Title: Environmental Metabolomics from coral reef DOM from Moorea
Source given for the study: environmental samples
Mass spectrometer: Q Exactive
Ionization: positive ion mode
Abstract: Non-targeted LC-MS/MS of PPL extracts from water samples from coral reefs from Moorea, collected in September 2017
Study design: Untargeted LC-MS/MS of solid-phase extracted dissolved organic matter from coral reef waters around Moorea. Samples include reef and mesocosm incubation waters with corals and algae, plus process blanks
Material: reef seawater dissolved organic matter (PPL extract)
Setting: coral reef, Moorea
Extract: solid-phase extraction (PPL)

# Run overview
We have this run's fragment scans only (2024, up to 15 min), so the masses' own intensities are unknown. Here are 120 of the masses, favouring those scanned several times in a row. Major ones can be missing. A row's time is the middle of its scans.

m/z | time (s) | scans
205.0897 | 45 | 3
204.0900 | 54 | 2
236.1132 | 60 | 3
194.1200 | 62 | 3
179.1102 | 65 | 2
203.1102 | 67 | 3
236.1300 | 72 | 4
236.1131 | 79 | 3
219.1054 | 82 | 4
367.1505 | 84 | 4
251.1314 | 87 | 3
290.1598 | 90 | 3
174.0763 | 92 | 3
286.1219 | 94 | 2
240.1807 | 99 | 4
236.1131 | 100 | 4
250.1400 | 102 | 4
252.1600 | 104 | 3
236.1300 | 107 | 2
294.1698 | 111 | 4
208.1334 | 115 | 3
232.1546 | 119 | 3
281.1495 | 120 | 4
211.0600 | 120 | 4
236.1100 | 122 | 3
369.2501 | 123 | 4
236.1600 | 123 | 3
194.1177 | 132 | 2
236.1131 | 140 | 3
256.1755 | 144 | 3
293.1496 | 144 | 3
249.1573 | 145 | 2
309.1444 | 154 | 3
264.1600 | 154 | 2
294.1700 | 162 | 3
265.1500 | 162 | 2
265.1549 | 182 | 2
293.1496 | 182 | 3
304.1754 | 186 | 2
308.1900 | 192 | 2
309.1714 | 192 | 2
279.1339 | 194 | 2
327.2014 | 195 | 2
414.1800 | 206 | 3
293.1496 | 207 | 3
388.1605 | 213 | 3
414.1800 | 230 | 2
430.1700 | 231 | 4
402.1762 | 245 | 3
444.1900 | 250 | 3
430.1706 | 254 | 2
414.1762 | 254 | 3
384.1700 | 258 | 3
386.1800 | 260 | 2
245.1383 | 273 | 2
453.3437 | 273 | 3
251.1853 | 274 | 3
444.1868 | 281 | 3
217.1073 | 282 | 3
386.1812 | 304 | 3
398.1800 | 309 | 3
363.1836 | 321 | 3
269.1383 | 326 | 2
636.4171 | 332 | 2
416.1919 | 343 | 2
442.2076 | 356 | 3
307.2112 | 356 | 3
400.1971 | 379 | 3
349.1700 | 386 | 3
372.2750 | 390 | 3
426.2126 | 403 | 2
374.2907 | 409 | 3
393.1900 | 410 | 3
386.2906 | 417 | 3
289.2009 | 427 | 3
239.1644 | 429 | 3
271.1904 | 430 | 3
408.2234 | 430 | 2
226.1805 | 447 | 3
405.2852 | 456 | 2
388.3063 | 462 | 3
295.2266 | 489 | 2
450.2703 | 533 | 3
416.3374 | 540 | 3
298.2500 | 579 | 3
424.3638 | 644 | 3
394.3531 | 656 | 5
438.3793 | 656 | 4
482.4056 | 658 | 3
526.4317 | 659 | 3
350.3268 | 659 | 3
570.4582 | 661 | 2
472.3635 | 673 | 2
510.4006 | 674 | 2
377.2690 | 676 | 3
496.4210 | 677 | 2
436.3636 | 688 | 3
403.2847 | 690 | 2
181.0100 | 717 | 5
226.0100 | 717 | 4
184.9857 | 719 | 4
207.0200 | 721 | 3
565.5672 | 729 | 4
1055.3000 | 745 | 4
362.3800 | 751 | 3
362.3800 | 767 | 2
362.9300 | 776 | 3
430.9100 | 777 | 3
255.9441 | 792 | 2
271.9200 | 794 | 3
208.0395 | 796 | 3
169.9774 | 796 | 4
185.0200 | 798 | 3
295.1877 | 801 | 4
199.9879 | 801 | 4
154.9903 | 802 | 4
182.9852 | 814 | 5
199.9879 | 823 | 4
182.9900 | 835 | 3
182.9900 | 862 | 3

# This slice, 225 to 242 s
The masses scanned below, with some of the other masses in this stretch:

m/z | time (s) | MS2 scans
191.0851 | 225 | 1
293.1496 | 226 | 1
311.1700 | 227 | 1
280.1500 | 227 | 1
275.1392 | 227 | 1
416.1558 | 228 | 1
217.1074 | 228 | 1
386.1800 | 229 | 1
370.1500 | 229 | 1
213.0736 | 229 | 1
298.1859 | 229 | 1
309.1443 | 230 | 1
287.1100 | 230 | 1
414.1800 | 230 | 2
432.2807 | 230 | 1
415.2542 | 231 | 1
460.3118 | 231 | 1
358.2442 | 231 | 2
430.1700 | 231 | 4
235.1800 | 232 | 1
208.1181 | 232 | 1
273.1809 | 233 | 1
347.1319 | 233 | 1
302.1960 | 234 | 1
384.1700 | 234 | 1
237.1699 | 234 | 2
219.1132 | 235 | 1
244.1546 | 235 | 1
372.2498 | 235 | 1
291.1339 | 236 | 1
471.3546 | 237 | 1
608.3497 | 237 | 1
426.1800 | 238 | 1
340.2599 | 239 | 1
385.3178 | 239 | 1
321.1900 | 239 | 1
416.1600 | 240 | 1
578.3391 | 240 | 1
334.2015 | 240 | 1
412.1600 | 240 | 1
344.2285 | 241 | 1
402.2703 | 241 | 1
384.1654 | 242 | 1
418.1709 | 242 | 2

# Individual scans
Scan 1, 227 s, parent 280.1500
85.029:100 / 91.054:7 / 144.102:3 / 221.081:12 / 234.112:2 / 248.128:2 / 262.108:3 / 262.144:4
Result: By mass alone: 85.029 C4H5O2+. Ranked ion formulas (unconfirmed): C10H22N3O6+, score 0.36.

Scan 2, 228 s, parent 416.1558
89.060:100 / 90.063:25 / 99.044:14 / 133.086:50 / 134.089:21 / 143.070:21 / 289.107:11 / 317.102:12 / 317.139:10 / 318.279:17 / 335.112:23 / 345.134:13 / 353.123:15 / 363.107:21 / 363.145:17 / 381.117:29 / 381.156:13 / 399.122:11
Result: Ion C18H26NO10+, likely [M+NH4]+ of C18H22O10; structure open.
Peak formulas, by exact mass: 381.117 = C18H21O9+ (loss of H2O + NH3); 363.107 = C18H19O8+ (loss of 2 H2O + NH3); 353.123 = C17H21O8+ (loss of CH5NO2); 335.112 = C17H19O7+; 317.102 = C17H17O6+; 289.107 = C16H17O5+; 143.070 = C7H11O3+; 133.086 = C6H13O3+; 99.044 = C5H7O2+; 89.060 = C4H9O2+

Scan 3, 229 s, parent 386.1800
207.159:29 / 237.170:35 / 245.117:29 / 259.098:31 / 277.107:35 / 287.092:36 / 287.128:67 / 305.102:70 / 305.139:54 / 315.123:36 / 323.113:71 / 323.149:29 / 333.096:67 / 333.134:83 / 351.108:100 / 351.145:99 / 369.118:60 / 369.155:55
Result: Ion C18H28NO8+, likely [M+NH4]+ of C18H24O8; structure open.
Peak formulas, by exact mass: 369.155 = C18H25O8+ (loss of NH3); 351.145 = C18H23O7+ (loss of H2O + NH3); 333.134 = C18H21O6+ (loss of 2 H2O + NH3); 323.149 = C17H23O6+ (loss of CH5NO2); 323.113 = C16H19O7+; 315.123 = C18H19O5+; 305.139 = C17H21O5+; 305.102 = C16H17O6+; 287.128 = C17H19O4+; 287.092 = C16H15O5+; 277.107 = C15H17O5+; 259.098 = C15H15O4+; 245.117 = C15H17O3+; 207.159 = C10H23O4+ (loss of C8H5NO4)

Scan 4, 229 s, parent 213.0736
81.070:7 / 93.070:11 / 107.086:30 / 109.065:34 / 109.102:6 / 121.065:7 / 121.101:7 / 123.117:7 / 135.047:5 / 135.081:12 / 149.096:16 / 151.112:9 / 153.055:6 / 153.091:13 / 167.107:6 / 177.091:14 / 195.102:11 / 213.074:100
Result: Ion C8H14NaO5+, likely [M+Na]+ of C8H14O5; structure open.
Peak formulas, by exact mass: 213.074 = precursor; 153.055 = C8H9O3+; 121.065 = C8H9O+; 109.065 = C7H9O+; 93.070 = C7H9+; 81.070 = C6H9+ (loss of C2H5NaO5)

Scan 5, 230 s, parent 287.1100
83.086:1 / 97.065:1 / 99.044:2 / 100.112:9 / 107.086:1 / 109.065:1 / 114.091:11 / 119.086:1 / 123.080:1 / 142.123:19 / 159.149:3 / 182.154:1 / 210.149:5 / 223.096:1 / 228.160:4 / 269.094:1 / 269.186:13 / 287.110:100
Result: Ion formula probably C11H20NaO7+. Another ion of the same compound would help confirm this.

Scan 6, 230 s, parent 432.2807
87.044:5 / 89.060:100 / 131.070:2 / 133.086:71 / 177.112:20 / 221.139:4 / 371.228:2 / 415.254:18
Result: Likely Nonaethylene glycol, OCCOCCOCCOCCOCCOCCOCCOCCOCCO (C18H38O10, [M+NH4]+). Class: Organooxygen compounds.
Peak formulas, by exact mass: 415.254 = C18H39O10+ (loss of NH3); 177.112 = C8H17O4+; 133.086 = C6H13O3+; 89.060 = C4H9O2+; 87.044 = C4H7O2+
Chance of each structure for C18H38O10 [M+NH4]+: Nonaethylene glycol, OCCOCCOCCOCCOCCOCCOCCOCCOCCO, p=88%; none of these, p=12%

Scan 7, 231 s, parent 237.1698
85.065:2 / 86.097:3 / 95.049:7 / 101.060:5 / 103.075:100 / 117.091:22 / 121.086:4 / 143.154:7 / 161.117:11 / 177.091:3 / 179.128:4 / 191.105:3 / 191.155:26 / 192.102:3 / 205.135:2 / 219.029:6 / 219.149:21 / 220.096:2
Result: Ion C11H25O5+, likely [M+H]+ of C11H24O5; structure open. Class: Organooxygen compounds.
Peak formulas, by exact mass: 161.117 = C8H17O3+ (loss of C3H8O2); 117.091 = C6H13O2+ (loss of C5H12O3); 103.075 = C5H11O2+ (loss of C6H14O3); 101.060 = C5H9O2+; 95.049 = C6H7O+

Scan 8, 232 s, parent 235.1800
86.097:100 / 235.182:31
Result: Ion C14H23N2O+, likely [M+H]+ of C14H22N2O; structure open.
Peak formulas, by exact mass: 235.182 = precursor; 86.097 = C5H12N+ (loss of C9H11NO)

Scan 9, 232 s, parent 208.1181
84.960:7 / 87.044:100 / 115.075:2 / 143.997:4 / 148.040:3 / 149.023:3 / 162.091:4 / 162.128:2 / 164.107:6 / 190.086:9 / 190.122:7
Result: Comes out with scan 4, and together they fit one molecule, C8H14O5, as [M+Na]+ there and [M+NH4]+ here. That would make the ion C8H18NO5+.
Peak formulas, by exact mass: 87.044 = C4H7O2+ (loss of C4H11NO3)

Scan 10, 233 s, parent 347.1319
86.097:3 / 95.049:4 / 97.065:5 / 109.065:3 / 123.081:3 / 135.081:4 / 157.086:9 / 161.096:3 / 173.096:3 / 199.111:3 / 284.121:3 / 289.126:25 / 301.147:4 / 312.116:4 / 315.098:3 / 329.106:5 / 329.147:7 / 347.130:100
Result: By mass alone: 157.086 C8H13O3+, 135.081 C9H11O+, 123.081 C8H11O+, 109.065 C7H9O+, 97.065 C6H9O+, 95.049 C6H7O+, 86.097 C5H12N+.

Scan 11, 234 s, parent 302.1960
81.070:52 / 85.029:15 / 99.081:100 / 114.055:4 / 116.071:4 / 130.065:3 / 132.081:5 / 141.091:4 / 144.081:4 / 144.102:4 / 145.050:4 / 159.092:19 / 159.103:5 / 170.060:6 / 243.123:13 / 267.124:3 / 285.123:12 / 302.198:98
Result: Composition C15H28NO5+; not identified further.
Peak formulas, by exact mass: 302.198 = precursor; 243.123 = C12H19O5+ (loss of C3H9N); 159.103 = C8H15O3+ (loss of C7H13NO2); 145.050 = C6H9O4+ (loss of C9H19NO); 141.091 = C8H13O2+ (loss of C7H15NO3); 132.081 = C9H10N+; 116.071 = C5H10NO2+ (loss of C10H18O3); 114.055 = C5H8NO2+ (loss of C10H20O3); 99.081 = C6H11O+; 85.029 = C4H5O2+; 81.070 = C6H9+

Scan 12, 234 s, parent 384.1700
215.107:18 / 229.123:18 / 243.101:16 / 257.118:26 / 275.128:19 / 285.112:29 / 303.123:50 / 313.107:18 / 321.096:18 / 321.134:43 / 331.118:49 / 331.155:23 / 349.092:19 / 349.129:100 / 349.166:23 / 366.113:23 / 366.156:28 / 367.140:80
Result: Unassigned.

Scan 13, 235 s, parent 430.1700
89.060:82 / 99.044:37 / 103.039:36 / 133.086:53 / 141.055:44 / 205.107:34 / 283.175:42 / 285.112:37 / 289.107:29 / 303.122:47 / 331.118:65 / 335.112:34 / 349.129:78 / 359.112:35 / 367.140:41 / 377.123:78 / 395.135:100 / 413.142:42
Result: Composition C19H28NO10+; not identified further.
Peak formulas, by exact mass: 395.135 = C19H23O9+ (loss of H2O + NH3); 377.123 = C19H21O8+ (loss of 2 H2O + NH3); 367.140 = C18H23O8+ (loss of CH5NO2); 359.112 = C19H19O7+; 349.129 = C18H21O7+; 335.112 = C17H19O7+; 331.118 = C18H19O6+; 303.122 = C17H19O5+; 289.107 = C16H17O5+; 285.112 = C17H17O4+; 205.107 = C9H17O5+; 141.055 = C7H9O3+; 133.086 = C6H13O3+; 103.039 = C4H7O3+; 99.044 = C5H7O2+; 89.060 = C4H9O2+

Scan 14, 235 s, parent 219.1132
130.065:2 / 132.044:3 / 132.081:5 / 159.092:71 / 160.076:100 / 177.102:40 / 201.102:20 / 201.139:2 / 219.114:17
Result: Level 3: related to the [M+H]+ ion of C5:0 Serotonin, CCCCC(=O)NCCc1c[nH]c2ccc(O)cc12, with -C3H6 (-42.0470 Da). That gives C12H14N2O2 ([M+H]+).
Peak formulas, by exact mass: 219.114 = precursor; 201.102 = C12H13N2O+ (loss of H2O); 177.102 = C10H13N2O+ (loss of C2H2O); 160.076 = C10H10NO+ (loss of C2H5NO); 159.092 = C10H11N2+ (loss of C2H4O2); 132.081 = C9H10N+ (loss of C3H5NO2); 132.044 = C8H6NO+ (loss of C4H9NO)

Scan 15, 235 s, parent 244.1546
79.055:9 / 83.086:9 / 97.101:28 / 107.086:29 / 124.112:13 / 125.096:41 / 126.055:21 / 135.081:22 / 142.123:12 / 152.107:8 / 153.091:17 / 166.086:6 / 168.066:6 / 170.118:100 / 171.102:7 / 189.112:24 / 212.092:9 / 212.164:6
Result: Composition C12H22NO4+; not identified further.
Peak formulas, by exact mass: 189.112 = C9H17O4+ (loss of C3H5N); 171.102 = C9H15O3+ (loss of C3H7NO); 170.118 = C9H16NO2+ (loss of C3H6O2); 166.086 = C9H12NO2+; 153.091 = C9H13O2+ (loss of C3H9NO2); 152.107 = C9H14NO+ (loss of C3H8O3); 142.123 = C8H16NO+ (loss of C4H6O3); 135.081 = C9H11O+; 126.055 = C6H8NO2+ (loss of C6H14O2); 125.096 = C8H13O+ (loss of C4H9NO3); 124.112 = C8H14N+ (loss of C4H8O4); 107.086 = C8H11+ (loss of C4H11NO4); 97.101 = C7H13+ (loss of C5H9NO4); 83.086 = C6H11+ (loss of C6H11NO4); 79.055 = C6H7+ (loss of C6H15NO4)

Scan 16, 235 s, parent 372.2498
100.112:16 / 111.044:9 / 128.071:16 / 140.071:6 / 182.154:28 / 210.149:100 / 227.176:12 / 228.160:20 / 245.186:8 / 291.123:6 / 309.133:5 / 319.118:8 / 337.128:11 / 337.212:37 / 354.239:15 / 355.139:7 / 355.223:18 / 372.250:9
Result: Ion C18H34N3O5+, likely [M+H]+ of C18H33N3O5; structure open.
Peak formulas, by exact mass: 372.250 = precursor; 355.223 = C18H31N2O5+ (loss of NH3); 354.239 = C18H32N3O4+ (loss of H2O); 337.212 = C18H29N2O4+ (loss of H2O + NH3); 245.186 = C12H25N2O3+ (loss of C6H9NO2); 228.160 = C12H22NO3+ (loss of C6H12N2O2); 227.176 = C12H23N2O2+ (loss of C6H11NO3); 210.149 = C12H20NO2+ (loss of C6H14N2O3); 182.154 = C11H20NO+ (loss of C7H14N2O4); 140.071 = C7H10NO2+; 128.071 = C6H10NO2+; 111.044 = C6H7O2+; 100.112 = C6H14N+

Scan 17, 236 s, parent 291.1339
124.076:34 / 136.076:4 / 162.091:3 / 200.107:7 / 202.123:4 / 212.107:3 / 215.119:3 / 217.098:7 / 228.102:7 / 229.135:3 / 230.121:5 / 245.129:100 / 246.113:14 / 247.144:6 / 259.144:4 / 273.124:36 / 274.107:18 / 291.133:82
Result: Composition C15H19N2O4+; not identified further.
Peak formulas, by exact mass: 291.133 = precursor; 274.107 = C15H16NO4+ (loss of NH3); 273.124 = C15H17N2O3+ (loss of H2O); 247.144 = C14H19N2O2+ (loss of CO2); 246.113 = C14H16NO3+ (loss of CH3NO); 245.129 = C14H17N2O2+ (loss of CH2O2); 228.102 = C14H14NO2+ (loss of CH5NO2); 217.098 = C12H13N2O2+ (loss of C3H6O2); 200.107 = C13H14NO+ (loss of C2H5NO3); 136.076 = C8H10NO+ (loss of C7H9NO3); 124.076 = C7H10NO+ (loss of C8H9NO3)

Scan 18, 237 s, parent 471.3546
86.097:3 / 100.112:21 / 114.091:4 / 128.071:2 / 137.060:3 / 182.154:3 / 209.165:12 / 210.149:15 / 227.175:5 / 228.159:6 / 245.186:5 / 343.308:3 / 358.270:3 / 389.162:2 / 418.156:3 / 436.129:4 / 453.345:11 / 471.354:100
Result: Ion C24H47N4O5+, likely [M+H]+ of C24H46N4O5; structure open. Class: Fatty Acyls.
Peak formulas, by exact mass: 471.354 = precursor; 453.345 = C24H45N4O4+ (loss of H2O); 358.270 = C18H36N3O4+ (loss of C6H11NO); 245.186 = C12H25N2O3+; 228.159 = C12H22NO3+; 227.175 = C12H23N2O2+; 210.149 = C12H20NO2+; 209.165 = C12H21N2O+; 182.154 = C11H20NO+; 137.060 = C8H9O2+; 128.071 = C6H10NO2+; 114.091 = C6H12NO+; 100.112 = C6H14N+; 86.097 = C5H12N+

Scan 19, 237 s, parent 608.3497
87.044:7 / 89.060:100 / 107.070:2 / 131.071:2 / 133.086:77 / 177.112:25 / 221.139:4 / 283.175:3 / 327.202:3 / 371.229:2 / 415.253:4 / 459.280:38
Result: Ion C25H54NO15+, likely [M+NH4]+ of C25H50O15; structure open.
Peak formulas, by exact mass: 459.280 = C20H43O11+ (loss of C5H11NO4); 221.139 = C10H21O5+; 177.112 = C8H17O4+; 133.086 = C6H13O3+; 89.060 = C4H9O2+; 87.044 = C4H7O2+
Chance of each structure for C25H50O15 [M+NH4]+: OCCOCCOCCOCCOCCOCCOCCOCCOCCOCCOC1OCC(O)C(O)C1O (in silico), p=13%; OCCOCCOCCOCCOCCOCCOCCOCCOCCOCCOC1OC(CO)C(O)C1O (in silico), p=6%; O=C(O)OCCOCCOCCOCCOCCOCCOCCOCCOCCOCCOCCOCCO, p=4%; none of these, p=77%

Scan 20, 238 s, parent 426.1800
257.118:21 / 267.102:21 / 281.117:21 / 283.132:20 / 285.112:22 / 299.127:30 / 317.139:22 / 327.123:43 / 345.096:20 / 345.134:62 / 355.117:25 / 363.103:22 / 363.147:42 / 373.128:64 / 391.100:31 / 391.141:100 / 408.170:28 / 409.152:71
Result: Mass differences fit NH3 to 409.152, H2O to 408.170.

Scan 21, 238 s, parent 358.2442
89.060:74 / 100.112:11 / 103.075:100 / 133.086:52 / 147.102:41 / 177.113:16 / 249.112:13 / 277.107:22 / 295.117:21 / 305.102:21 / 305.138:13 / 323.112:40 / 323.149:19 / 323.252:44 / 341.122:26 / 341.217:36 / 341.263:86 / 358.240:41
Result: [M+NH4]+ of C15H32O8; a weak lead is COCCOCCOCCOCCOCCOCCOCCO or something close to it. Class: Organooxygen compounds.
Peak formulas, by exact mass: 358.240 = precursor; 341.217 = C15H33O8+ (loss of NH3); 177.113 = C8H17O4+; 147.102 = C7H15O3+; 133.086 = C6H13O3+; 103.075 = C5H11O2+; 89.060 = C4H9O2+
Chance of each structure for C15H32O8 [M+NH4]+: COCCOCCOCCOCCOCCOCCOCCO, p=40%; none of these, p=60%

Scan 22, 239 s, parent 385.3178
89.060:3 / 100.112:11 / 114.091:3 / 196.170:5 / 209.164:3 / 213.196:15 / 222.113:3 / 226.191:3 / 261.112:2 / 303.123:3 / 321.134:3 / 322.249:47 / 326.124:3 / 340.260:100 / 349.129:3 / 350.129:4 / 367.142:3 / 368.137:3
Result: Mass differences fit C2H7N to 340.260. By mass alone: 100.112 C6H14N+. Ranked ion formulas (unconfirmed): C20H41N4O3+, score 0.40.

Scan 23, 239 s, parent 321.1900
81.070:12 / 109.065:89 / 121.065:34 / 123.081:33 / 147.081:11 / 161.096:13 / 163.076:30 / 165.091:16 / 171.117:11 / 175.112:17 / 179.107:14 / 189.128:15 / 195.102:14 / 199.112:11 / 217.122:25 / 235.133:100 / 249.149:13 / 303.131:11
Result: By mass alone: 171.117 C13H15+, 123.081 C8H11O+, 121.065 C8H9O+, 109.065 C7H9O+, 81.070 C6H9+. Ranked ion formulas (unconfirmed): C15H29O7+, score 0.16.

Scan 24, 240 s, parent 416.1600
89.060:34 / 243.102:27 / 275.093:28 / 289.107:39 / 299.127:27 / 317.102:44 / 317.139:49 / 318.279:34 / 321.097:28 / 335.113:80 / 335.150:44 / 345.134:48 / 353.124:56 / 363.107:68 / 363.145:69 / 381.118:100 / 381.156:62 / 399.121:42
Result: By mass alone: 89.060 C4H9O2+. Possible markers: 89.060 (polyethylene glycol unit).

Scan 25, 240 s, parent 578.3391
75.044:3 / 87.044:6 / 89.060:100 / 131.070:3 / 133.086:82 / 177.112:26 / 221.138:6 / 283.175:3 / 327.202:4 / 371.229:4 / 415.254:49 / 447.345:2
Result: Ion formula probably C24H52NO14+. Class: Organooxygen compounds.
Peak formulas, by exact mass: 415.254 = C18H39O10+ (loss of C6H13NO4); 221.138 = C10H21O5+; 177.112 = C8H17O4+; 133.086 = C6H13O3+; 89.060 = C4H9O2+; 87.044 = C4H7O2+

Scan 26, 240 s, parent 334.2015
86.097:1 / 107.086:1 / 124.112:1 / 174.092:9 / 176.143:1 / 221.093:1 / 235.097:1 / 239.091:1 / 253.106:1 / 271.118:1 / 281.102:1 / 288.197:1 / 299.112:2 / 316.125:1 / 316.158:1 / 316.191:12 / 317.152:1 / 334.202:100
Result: Ion C19H28NO4+, likely [M+H]+ of C19H27NO4; structure open.
Peak formulas, by exact mass: 334.202 = precursor; 316.191 = C19H26NO3+ (loss of H2O); 288.197 = C18H26NO2+ (loss of CH2O2); 235.097 = C13H15O4+ (loss of C6H13N); 176.143 = C12H18N+ (loss of C7H10O4); 174.092 = C11H12NO+ (loss of C8H16O3); 124.112 = C8H14N+; 107.086 = C8H11+; 86.097 = C5H12N+

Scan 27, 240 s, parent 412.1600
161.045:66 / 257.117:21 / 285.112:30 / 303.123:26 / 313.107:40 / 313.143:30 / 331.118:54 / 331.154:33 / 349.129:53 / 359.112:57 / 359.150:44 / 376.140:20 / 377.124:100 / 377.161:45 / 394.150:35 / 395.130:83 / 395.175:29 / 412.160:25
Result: Composition C19H26NO9+; not identified further.
Peak formulas, by exact mass: 412.160 = precursor; 394.150 = C19H24NO8+ (loss of H2O); 377.124 = C19H21O8+ (loss of H2O + NH3); 376.140 = C19H22NO7+ (loss of 2 H2O); 359.112 = C19H19O7+ (loss of 2 H2O + NH3); 349.129 = C18H21O7+ (loss of CH5NO2); 331.118 = C18H19O6+; 313.107 = C18H17O5+; 303.123 = C17H19O5+ (loss of C2H7NO4); 285.112 = C17H17O4+; 257.117 = C16H17O3+ (loss of C3H9NO6); 161.045 = C6H9O5+

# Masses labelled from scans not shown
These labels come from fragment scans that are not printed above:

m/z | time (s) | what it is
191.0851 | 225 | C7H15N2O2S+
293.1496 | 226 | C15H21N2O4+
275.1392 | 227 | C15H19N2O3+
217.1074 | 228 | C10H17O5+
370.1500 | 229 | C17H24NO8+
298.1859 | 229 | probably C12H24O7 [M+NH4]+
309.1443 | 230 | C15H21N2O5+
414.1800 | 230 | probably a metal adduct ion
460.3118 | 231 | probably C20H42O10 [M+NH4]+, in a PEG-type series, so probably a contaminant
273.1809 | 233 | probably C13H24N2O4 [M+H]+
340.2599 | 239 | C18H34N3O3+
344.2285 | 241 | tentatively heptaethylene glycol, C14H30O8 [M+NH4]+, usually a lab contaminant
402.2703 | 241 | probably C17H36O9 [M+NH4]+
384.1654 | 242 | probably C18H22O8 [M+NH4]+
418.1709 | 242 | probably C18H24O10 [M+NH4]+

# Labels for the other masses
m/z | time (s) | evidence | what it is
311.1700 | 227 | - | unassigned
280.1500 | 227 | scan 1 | unassigned
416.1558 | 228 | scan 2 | probably C18H22O10 [M+NH4]+
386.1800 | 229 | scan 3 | probably C18H24O8 [M+NH4]+
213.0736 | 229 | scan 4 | probably C8H14O5 [M+Na]+
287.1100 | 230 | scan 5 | tentatively C11H20NaO7+
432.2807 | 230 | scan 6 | likely Nonaethylene glycol, C18H38O10 [M+NH4]+, usually a lab contaminant
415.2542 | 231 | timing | probably [M+H]+ of the molecule that gives 432.2807 (likely Nonaethylene glycol), usually a lab contaminant
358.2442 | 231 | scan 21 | tentatively COCCOCCOCCOCCOCCOCCOCCO or an isomer, C15H32O8 [M+NH4]+, usually a lab contaminant
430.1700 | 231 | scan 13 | C19H28NO10+
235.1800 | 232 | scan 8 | probably C14H22N2O [M+H]+
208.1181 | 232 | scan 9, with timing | probably [M+NH4]+ of the molecule that gives 213.0736 (C8H14O5)
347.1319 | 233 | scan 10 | unassigned
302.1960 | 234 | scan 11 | C15H28NO5+
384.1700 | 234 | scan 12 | unassigned
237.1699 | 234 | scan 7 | probably C11H24O5 [M+H]+
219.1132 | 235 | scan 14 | probably C12H14N2O2 [M+H]+
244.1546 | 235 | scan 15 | C12H22NO4+
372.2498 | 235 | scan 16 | probably C18H33N3O5 [M+H]+
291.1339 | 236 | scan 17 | C15H19N2O4+
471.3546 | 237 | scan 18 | probably C24H46N4O5 [M+H]+
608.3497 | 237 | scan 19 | probably C25H50O15 [M+NH4]+
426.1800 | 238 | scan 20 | unassigned
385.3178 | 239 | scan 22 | unassigned
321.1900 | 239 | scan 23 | unassigned
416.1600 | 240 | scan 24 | unassigned
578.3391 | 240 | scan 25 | tentatively C24H52NO14+
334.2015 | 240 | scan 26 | probably C19H27NO4 [M+H]+
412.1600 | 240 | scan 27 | C19H26NO9+

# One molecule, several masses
- At 229 s, 2 masses probably come from one molecule, C8H14O5: 213.0736 [M+Na]+ and 208.1181 [M+NH4]+.
- At 230 s, 2 masses probably come from one molecule, likely Nonaethylene glycol (C18H38O10), usually a lab contaminant: 432.2807 [M+NH4]+ and 415.2542 [M+H]+.